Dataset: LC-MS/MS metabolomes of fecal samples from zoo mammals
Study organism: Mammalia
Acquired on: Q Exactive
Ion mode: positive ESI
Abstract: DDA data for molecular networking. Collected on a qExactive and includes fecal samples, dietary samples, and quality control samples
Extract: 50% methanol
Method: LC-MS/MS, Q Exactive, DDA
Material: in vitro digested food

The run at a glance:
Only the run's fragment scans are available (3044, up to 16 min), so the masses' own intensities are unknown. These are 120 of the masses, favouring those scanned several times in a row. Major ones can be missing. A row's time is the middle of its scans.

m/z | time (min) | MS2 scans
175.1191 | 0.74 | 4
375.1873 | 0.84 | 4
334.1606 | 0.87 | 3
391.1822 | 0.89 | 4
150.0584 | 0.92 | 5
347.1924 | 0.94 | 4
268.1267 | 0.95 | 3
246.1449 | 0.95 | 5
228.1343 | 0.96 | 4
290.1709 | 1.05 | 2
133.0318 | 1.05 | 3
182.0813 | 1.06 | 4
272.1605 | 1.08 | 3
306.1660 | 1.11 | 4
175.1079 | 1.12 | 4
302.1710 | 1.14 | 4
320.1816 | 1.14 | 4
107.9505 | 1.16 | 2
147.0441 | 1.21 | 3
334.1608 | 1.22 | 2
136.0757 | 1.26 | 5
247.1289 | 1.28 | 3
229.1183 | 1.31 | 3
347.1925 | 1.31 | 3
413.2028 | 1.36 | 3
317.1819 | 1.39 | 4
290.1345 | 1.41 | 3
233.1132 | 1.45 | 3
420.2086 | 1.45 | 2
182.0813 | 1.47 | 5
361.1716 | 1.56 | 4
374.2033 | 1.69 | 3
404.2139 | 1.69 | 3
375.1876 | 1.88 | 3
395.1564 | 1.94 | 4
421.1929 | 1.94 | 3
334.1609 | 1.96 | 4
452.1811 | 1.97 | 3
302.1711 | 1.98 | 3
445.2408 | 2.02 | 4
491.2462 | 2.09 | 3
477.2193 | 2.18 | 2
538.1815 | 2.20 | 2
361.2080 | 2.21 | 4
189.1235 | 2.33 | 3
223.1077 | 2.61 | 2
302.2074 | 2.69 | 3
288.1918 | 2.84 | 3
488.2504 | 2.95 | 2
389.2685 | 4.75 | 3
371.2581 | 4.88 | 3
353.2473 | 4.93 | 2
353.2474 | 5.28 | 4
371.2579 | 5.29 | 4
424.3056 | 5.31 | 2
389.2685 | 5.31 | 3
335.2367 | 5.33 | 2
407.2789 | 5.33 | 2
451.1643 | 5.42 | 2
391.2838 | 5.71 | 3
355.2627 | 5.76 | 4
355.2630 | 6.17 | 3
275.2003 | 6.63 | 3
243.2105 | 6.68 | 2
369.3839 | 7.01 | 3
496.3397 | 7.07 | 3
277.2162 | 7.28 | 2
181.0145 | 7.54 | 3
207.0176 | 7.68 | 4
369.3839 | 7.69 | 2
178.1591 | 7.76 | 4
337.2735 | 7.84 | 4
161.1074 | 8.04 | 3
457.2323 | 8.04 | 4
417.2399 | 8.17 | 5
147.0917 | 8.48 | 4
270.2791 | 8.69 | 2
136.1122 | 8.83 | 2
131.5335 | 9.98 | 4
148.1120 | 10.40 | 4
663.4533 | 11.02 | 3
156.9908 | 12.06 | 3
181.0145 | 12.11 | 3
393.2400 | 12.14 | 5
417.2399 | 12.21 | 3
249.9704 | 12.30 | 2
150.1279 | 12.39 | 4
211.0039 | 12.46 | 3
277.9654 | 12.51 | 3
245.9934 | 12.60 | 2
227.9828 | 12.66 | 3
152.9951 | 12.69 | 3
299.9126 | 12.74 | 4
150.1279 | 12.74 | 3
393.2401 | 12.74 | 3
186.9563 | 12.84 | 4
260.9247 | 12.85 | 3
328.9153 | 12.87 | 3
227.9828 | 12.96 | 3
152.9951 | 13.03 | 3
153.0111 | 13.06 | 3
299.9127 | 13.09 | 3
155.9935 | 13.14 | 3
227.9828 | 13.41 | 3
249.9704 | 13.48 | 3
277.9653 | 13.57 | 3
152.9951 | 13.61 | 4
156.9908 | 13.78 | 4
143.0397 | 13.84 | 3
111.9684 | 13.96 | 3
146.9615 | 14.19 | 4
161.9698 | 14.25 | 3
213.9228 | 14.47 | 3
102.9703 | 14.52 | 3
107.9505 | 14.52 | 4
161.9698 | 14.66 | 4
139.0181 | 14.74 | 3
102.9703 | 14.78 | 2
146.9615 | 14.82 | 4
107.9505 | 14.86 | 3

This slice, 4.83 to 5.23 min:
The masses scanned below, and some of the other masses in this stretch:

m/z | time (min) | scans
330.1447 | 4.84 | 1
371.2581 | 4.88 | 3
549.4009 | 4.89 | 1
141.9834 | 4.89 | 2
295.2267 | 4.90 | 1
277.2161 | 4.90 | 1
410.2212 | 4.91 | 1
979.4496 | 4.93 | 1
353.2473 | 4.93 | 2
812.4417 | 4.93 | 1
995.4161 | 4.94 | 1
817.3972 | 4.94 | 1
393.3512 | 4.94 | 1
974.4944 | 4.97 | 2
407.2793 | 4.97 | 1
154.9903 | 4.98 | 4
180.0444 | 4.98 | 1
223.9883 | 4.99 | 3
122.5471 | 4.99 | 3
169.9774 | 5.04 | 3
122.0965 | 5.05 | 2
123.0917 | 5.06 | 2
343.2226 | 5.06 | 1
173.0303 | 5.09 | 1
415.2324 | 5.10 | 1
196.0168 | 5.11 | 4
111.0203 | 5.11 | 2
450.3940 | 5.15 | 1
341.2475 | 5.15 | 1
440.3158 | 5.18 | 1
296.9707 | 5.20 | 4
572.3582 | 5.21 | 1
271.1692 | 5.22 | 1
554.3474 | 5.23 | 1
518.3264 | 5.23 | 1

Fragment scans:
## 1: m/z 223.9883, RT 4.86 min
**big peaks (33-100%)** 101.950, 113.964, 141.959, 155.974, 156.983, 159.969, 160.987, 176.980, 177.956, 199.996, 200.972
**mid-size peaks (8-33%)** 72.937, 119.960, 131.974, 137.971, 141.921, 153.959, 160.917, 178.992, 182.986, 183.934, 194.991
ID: Reads as inorganic or metal-containing ion.

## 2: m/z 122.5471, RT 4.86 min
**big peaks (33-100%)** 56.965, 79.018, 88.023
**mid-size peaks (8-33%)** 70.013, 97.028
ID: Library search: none. No formula scored well.

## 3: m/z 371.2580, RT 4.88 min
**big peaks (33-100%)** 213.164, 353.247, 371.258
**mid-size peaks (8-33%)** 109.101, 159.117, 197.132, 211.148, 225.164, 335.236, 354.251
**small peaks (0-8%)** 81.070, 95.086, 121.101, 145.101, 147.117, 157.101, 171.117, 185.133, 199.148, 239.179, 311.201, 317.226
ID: Ion formula C24H35O3+; adduct and structure open.
Peak assignments: m/z 371.258 C24H35O3+ (precursor); m/z 353.247 C24H33O2+; m/z 335.236 C24H31O+; m/z 317.226 C24H29+; m/z 311.201 C21H27O2+; m/z 239.179 C18H23+; m/z 225.164 C17H21+; m/z 213.164 C16H21+; m/z 211.148 C16H19+; m/z 199.148 C15H19+; m/z 197.132 C15H17+; m/z 185.133 C14H17+; m/z 171.117 C13H15+; m/z 159.117 C12H15+; m/z 157.101 C12H13+; m/z 147.117 C11H15+; m/z 145.101 C11H13+; m/z 121.101 C9H13+; m/z 109.101 C8H13+; m/z 95.086 C7H11+; m/z 81.070 C6H9+

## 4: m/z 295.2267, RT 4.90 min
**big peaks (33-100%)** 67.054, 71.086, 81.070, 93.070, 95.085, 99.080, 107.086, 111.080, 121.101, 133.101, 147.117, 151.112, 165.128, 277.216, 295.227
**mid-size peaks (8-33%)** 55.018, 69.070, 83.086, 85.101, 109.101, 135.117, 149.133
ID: Ion formula C18H31O3+; adduct and structure open.
Peak assignments: m/z 295.227 C18H31O3+ (precursor); m/z 277.216 C18H29O2+; m/z 165.128 C11H17O+; m/z 151.112 C10H15O+; m/z 149.133 C11H17+; m/z 147.117 C11H15+; m/z 135.117 C10H15+; m/z 133.101 C10H13+; m/z 121.101 C9H13+; m/z 111.080 C7H11O+; m/z 109.101 C8H13+; m/z 107.086 C8H11+; m/z 99.080 C6H11O+; m/z 95.085 C7H11+; m/z 93.070 C7H9+; m/z 85.101 C6H13+; m/z 83.086 C6H11+; m/z 81.070 C6H9+; m/z 71.086 C5H11+; m/z 69.070 C5H9+; m/z 67.054 C5H7+; m/z 55.018 C3H3O+

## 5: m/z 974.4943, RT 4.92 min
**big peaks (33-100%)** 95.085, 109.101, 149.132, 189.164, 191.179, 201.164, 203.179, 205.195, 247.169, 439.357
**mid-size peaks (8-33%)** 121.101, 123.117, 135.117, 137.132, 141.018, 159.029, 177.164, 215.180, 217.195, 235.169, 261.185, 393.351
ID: [M+NH4]+ of C47H72O20: Betavulgaroside III, CC1(C)CCC2(C(=O)OC3OC(CO)C(O)C(O)C3O)CCC3(C)C(=CCC4C5(C)CCC(OC6OC(C(=O)O)C(O)C(OC(OCC(=O)O)C(O)C(=O)O)C6O)C(C)(C)C5CCC43C)C2C1, or an isomer much like it. Class: Prenol lipids.
Ranked candidates for C47H72O20 [M+NH4]+: Betavulgaroside III, CC1(C)CCC2(C(=O)OC3OC(CO)C(O)C(O)C3O)CCC3(C)C(=CCC4C5(C)CCC(OC6OC(C(=O)O)C(O)C(OC(OCC(=O)O)C(O)C(=O)O)C6O)C(C)(C)C5CCC43C)C2C1 (0.19); none of these (0.81)
Peak assignments: m/z 439.357 C30H47O2+; m/z 393.351 C29H45+; m/z 261.185 C17H25O2+; m/z 247.169 C16H23O2+; m/z 235.169 C15H23O2+; m/z 217.195 C16H25+; m/z 215.180 C16H23+; m/z 205.195 C15H25+; m/z 203.179 C15H23+; m/z 201.164 C15H21+; m/z 191.179 C14H23+; m/z 189.164 C14H21+; m/z 177.164 C13H21+; m/z 159.029 C6H7O5+; m/z 149.132 C11H17+; m/z 141.018 C6H5O4+; m/z 137.132 C10H17+; m/z 135.117 C10H15+; m/z 123.117 C9H15+; m/z 121.101 C9H13+; m/z 109.101 C8H13+; m/z 95.085 C7H11+

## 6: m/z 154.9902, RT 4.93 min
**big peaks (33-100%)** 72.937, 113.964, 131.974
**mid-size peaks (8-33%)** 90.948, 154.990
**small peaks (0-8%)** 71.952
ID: Reads as inorganic or metal-containing ion.

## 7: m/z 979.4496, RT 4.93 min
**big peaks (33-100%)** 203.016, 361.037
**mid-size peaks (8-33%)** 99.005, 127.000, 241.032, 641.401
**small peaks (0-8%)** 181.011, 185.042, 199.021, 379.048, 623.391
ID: Appears at about the same time as scan 5, and together they fit one molecule, C47H72O20, as [M+NH4]+ there and [M+Na]+ here. [M+Na]+ of C47H72O20: Betavulgaroside III, CC1(C)CCC2(C(=O)OC3OC(CO)C(O)C(O)C3O)CCC3(C)C(=CCC4C5(C)CCC(OC6OC(C(=O)O)C(O)C(OC(OCC(=O)O)C(O)C(=O)O)C6O)C(C)(C)C5CCC43C)C2C1, or an isomer much like it. Class: Prenol lipids.
Ranked candidates for C47H72O20 [M+Na]+: Betavulgaroside III, CC1(C)CCC2(C(=O)OC3OC(CO)C(O)C(O)C3O)CCC3(C)C(=CCC4C5(C)CCC(OC6OC(C(=O)O)C(O)C(OC(OCC(=O)O)C(O)C(=O)O)C6O)C(C)(C)C5CCC43C)C2C1 (0.46); none of these (0.54)
Peak assignments: m/z 641.401 C36H58NaO8+; m/z 623.391 C36H56NaO7+; m/z 379.048 C11H16NaO13+; m/z 361.037 C11H14NaO12+; m/z 241.032 C8H10NaO7+; m/z 203.016 C5H8NaO7+; m/z 199.021 C6H8NaO6+; m/z 185.042 C6H10NaO5+; m/z 181.011 C6H6NaO5+; m/z 127.000 C3H4NaO4+; m/z 99.005 C2H4NaO3+

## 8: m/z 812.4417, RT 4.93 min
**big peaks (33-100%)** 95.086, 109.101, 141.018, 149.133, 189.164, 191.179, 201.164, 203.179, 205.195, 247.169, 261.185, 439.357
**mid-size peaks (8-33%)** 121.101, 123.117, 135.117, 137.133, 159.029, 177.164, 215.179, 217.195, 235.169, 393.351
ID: [M+NH4]+ of C41H62O15; a weak lead is Betavulgaroside IV, CC1(C)CCC2(C(=O)O)CCC3(C)C(=CCC4C5(C)CCC(OC6OC(C(=O)O)C(O)C(OC(OCC(=O)O)C(O)C(=O)O)C6O)C(C)(C)C5CCC43C)C2C1 or something close to it. Class: Prenol lipids.
Ranked candidates for C41H62O15 [M+NH4]+: Betavulgaroside IV, CC1(C)CCC2(C(=O)O)CCC3(C)C(=CCC4C5(C)CCC(OC6OC(C(=O)O)C(O)C(OC(OCC(=O)O)C(O)C(=O)O)C6O)C(C)(C)C5CCC43C)C2C1 (0.26); CC1C(OC2OC(C(=O)O)C(O)C(O)C2OC2OC(C(=O)O)C(O)C(O)C2O)CCC2(C)C1CCC1(C)C2CC=C2C3CC(C)(C(=O)O)CCC3(C)CCC21C (0.07); none of these (0.67)
Peak assignments: m/z 439.357 C30H47O2+; m/z 393.351 C29H45+; m/z 261.185 C17H25O2+; m/z 247.169 C16H23O2+; m/z 235.169 C15H23O2+; m/z 217.195 C16H25+; m/z 215.179 C16H23+; m/z 205.195 C15H25+; m/z 203.179 C15H23+; m/z 201.164 C15H21+; m/z 191.179 C14H23+; m/z 189.164 C14H21+; m/z 177.164 C13H21+; m/z 159.029 C6H7O5+; m/z 149.133 C11H17+; m/z 141.018 C6H5O4+; m/z 137.133 C10H17+; m/z 135.117 C10H15+; m/z 123.117 C9H15+; m/z 121.101 C9H13+; m/z 109.101 C8H13+; m/z 95.086 C7H11+

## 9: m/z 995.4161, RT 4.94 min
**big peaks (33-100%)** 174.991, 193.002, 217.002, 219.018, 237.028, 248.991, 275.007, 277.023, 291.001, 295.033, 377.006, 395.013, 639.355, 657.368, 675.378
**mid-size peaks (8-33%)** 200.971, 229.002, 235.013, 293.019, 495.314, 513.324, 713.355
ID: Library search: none. No formula scored well.

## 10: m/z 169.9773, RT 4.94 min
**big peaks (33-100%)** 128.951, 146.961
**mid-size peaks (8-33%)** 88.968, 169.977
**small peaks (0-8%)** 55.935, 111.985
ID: Reads as inorganic or metal-containing ion.

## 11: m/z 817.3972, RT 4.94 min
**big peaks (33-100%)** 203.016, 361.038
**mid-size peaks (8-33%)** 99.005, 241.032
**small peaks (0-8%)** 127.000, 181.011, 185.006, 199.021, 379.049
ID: Comes out with scan 8, and together they fit one molecule, C41H62O15, as [M+NH4]+ there and [M+Na]+ here. [M+Na]+ of C41H62O15; a weak lead is Betavulgaroside IV, CC1(C)CCC2(C(=O)O)CCC3(C)C(=CCC4C5(C)CCC(OC6OC(C(=O)O)C(O)C(OC(OCC(=O)O)C(O)C(=O)O)C6O)C(C)(C)C5CCC43C)C2C1 or something close to it.
Ranked candidates for C41H62O15 [M+Na]+: Betavulgaroside IV, CC1(C)CCC2(C(=O)O)CCC3(C)C(=CCC4C5(C)CCC(OC6OC(C(=O)O)C(O)C(OC(OCC(=O)O)C(O)C(=O)O)C6O)C(C)(C)C5CCC43C)C2C1 (0.42); none of these (0.58)
Peak assignments: m/z 379.049 C11H16NaO13+; m/z 361.038 C11H14NaO12+; m/z 241.032 C8H10NaO7+; m/z 203.016 C5H8NaO7+; m/z 199.021 C6H8NaO6+; m/z 185.006 C5H6NaO6+; m/z 181.011 C6H6NaO5+; m/z 127.000 C3H4NaO4+; m/z 99.005 C2H4NaO3+

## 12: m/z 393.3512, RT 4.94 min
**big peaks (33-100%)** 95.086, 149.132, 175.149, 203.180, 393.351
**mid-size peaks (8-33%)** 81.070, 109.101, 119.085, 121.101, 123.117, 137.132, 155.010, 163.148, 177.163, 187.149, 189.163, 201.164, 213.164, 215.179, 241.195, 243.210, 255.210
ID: Best ion formula, uncertain: C29H45+.
Peak assignments: m/z 393.351 C29H45+ (precursor); m/z 255.210 C19H27+; m/z 243.210 C18H27+; m/z 241.195 C18H25+; m/z 215.179 C16H23+; m/z 213.164 C16H21+; m/z 203.180 C15H23+; m/z 201.164 C15H21+; m/z 189.163 C14H21+; m/z 187.149 C14H19+; m/z 177.163 C13H21+; m/z 175.149 C13H19+; m/z 163.148 C12H19+; m/z 149.132 C11H17+; m/z 137.132 C10H17+; m/z 123.117 C9H15+; m/z 121.101 C9H13+; m/z 119.085 C9H11+; m/z 109.101 C8H13+; m/z 95.086 C7H11+; m/z 81.070 C6H9+

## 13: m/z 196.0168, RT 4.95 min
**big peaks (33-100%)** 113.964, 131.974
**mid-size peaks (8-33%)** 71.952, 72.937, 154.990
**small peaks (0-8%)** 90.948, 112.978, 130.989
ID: Reads as inorganic or metal-containing ion.

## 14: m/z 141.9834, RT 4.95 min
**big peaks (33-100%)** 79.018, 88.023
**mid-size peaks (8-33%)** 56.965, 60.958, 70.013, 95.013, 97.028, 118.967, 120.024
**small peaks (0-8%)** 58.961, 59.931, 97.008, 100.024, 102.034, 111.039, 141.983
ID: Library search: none. No formula scored well. By mass alone: 95.013 C5H3O2+, 79.018 C5H3O+.

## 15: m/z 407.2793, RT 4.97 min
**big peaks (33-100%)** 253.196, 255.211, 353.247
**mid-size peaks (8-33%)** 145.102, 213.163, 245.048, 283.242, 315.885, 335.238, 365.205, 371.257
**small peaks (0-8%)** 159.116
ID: C24H39O5+; most likely C24H38O5 as [M+H]+. No structure assigned.
Ranked candidates for C24H38O5 [M+H]+: 3alpha,7alpha-Dihydroxy-22-oxo-5beta-cholan-24-oic Acid, CC(C(=O)CC(=O)O)C1CCC2C3C(O)CC4CC(O)CCC4(C)C3CCC12C (0.28); none of these (0.72)
Peak assignments: m/z 353.247 C24H33O2+; m/z 283.242 C21H31+; m/z 255.211 C19H27+; m/z 213.163 C16H21+

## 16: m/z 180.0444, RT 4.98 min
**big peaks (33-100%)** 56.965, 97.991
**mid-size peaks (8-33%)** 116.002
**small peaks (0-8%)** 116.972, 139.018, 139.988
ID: Reads as calcium adduct ion (CaC6H10N3O+).

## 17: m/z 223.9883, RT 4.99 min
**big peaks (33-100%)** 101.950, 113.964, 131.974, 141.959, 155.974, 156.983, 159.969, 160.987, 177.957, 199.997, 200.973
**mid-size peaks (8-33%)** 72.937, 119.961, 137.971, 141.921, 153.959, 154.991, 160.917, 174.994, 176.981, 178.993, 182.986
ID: Reads as inorganic or metal-containing ion.

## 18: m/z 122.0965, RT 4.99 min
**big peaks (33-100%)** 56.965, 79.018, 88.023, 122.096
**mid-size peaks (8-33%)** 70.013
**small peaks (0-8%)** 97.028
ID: Best ion formula, uncertain: C8H12N+. The call may need more than this one scan. Some main peaks are unassigned, so the spectrum may be mixed.

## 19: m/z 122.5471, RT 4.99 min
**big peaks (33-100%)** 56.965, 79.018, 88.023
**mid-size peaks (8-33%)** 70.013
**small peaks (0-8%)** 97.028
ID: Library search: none. No formula scored well.

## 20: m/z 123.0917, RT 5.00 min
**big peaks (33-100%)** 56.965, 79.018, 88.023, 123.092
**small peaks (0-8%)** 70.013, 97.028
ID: Best ion formula, uncertain: C7H11N2+. The call may need more than this one scan. Some main peaks are unassigned, so the spectrum may be mixed.

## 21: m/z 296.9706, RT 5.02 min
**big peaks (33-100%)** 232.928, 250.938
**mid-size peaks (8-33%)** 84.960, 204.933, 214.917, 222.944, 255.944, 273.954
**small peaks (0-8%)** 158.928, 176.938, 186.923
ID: Reads as inorganic or metal-containing ion.

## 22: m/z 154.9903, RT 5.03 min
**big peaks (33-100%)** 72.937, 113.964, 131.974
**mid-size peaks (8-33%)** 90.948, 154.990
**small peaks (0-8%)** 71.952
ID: Reads as inorganic or metal-containing ion.

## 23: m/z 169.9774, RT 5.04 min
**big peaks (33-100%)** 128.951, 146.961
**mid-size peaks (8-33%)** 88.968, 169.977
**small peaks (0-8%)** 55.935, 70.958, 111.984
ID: Reads as inorganic or metal-containing ion.

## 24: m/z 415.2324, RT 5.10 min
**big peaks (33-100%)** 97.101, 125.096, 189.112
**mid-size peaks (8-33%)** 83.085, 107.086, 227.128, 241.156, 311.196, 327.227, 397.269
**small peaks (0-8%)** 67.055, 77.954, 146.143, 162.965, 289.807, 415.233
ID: Ion formula C21H35O8+; adduct and structure open. A better scan would help confirm this.
Peak assignments: m/z 415.233 C21H35O8+ (precursor); m/z 227.128 C12H19O4+; m/z 189.112 C9H17O4+; m/z 125.096 C8H13O+; m/z 107.086 C8H11+; m/z 97.101 C7H13+; m/z 83.085 C6H11+; m/z 67.055 C5H7+

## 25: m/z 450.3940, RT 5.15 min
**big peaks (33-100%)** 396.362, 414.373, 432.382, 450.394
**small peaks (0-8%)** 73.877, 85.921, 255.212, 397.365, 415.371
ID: C28H52NO3+; most likely C28H51NO3 as [M+H]+. No structure assigned.
Peak assignments: m/z 450.394 C28H52NO3+ (precursor); m/z 414.373 C28H48NO+; m/z 396.362 C28H46N+

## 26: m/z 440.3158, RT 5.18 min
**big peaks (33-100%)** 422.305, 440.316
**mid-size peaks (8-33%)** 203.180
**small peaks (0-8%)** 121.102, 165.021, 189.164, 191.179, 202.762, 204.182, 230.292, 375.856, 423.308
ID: Ion formula C28H42NO3+; adduct and structure open.
Peak assignments: m/z 440.316 C28H42NO3+ (precursor); m/z 422.305 C28H40NO2+; m/z 203.180 C15H23+; m/z 191.179 C14H23+; m/z 189.164 C14H21+; m/z 121.102 C9H13+

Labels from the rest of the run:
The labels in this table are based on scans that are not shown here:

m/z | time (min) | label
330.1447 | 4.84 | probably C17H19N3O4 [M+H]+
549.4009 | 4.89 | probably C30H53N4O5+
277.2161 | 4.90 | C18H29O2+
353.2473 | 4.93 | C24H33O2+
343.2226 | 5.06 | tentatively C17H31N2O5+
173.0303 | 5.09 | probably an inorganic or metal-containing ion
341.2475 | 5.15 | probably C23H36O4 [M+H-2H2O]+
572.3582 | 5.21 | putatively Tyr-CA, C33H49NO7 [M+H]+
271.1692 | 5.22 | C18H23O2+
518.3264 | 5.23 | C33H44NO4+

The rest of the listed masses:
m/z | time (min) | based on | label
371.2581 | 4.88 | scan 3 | C24H35O3+
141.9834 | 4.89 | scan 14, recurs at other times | unknown (perhaps background, or a peak's tail)
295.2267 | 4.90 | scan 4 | C18H31O3+
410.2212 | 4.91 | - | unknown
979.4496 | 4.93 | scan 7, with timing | probably [M+Na]+ of the molecule that gives 974.4944 (Betavulgaroside III or an isomer)
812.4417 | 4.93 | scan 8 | tentatively Betavulgaroside IV or an isomer, C41H62O15 [M+NH4]+
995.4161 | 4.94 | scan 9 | unknown
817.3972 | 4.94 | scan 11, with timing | probably [M+Na]+ of the molecule that gives 812.4417 (tentatively Betavulgaroside IV or an isomer)
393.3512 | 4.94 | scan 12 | tentatively C29H45+
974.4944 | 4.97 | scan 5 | Betavulgaroside III or an isomer, C47H72O20 [M+NH4]+
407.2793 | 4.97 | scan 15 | probably C24H38O5 [M+H]+
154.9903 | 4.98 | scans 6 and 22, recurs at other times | probably an inorganic or metal-containing ion (perhaps background, or a peak's tail)
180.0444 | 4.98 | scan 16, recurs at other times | probably a calcium adduct ion (perhaps background, or a peak's tail)
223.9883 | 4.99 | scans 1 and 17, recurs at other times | probably an inorganic or metal-containing ion (perhaps background, or a peak's tail)
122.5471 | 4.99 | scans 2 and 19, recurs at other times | unknown (perhaps background, or a peak's tail)
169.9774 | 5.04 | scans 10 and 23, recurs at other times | probably an inorganic or metal-containing ion (perhaps background, or a peak's tail)
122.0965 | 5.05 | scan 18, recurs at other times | tentatively C8H12N+ (the spectrum may be mixed) (perhaps background, or a peak's tail)
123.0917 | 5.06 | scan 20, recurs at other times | tentatively C7H11N2+ (the spectrum may be mixed) (perhaps background, or a peak's tail)
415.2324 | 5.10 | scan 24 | probably C21H35O8+
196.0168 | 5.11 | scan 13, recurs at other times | probably an inorganic or metal-containing ion (perhaps background, or a peak's tail)
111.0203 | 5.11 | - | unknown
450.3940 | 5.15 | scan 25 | probably C28H51NO3 [M+H]+
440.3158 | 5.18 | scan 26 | C28H42NO3+
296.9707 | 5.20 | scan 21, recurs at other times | probably an inorganic or metal-containing ion (perhaps background, or a peak's tail)
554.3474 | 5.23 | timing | probably [M+H-H2O]+ of the molecule that gives 572.3582 (putatively Tyr-CA)

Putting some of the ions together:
- At 4.93 min, 2 masses probably come from one molecule, tentatively Betavulgaroside IV or an isomer (C41H62O15): 812.4417 [M+NH4]+ and 817.3972 [M+Na]+.
- At 4.97 min, 2 masses probably come from one molecule, Betavulgaroside III or an isomer (C47H72O20): 974.4944 [M+NH4]+ and 979.4496 [M+Na]+.
- At 5.21 min, 2 masses probably come from one molecule, putatively Tyr-CA (C33H49NO7): 572.3582 [M+H]+ and 554.3474 [M+H-H2O]+.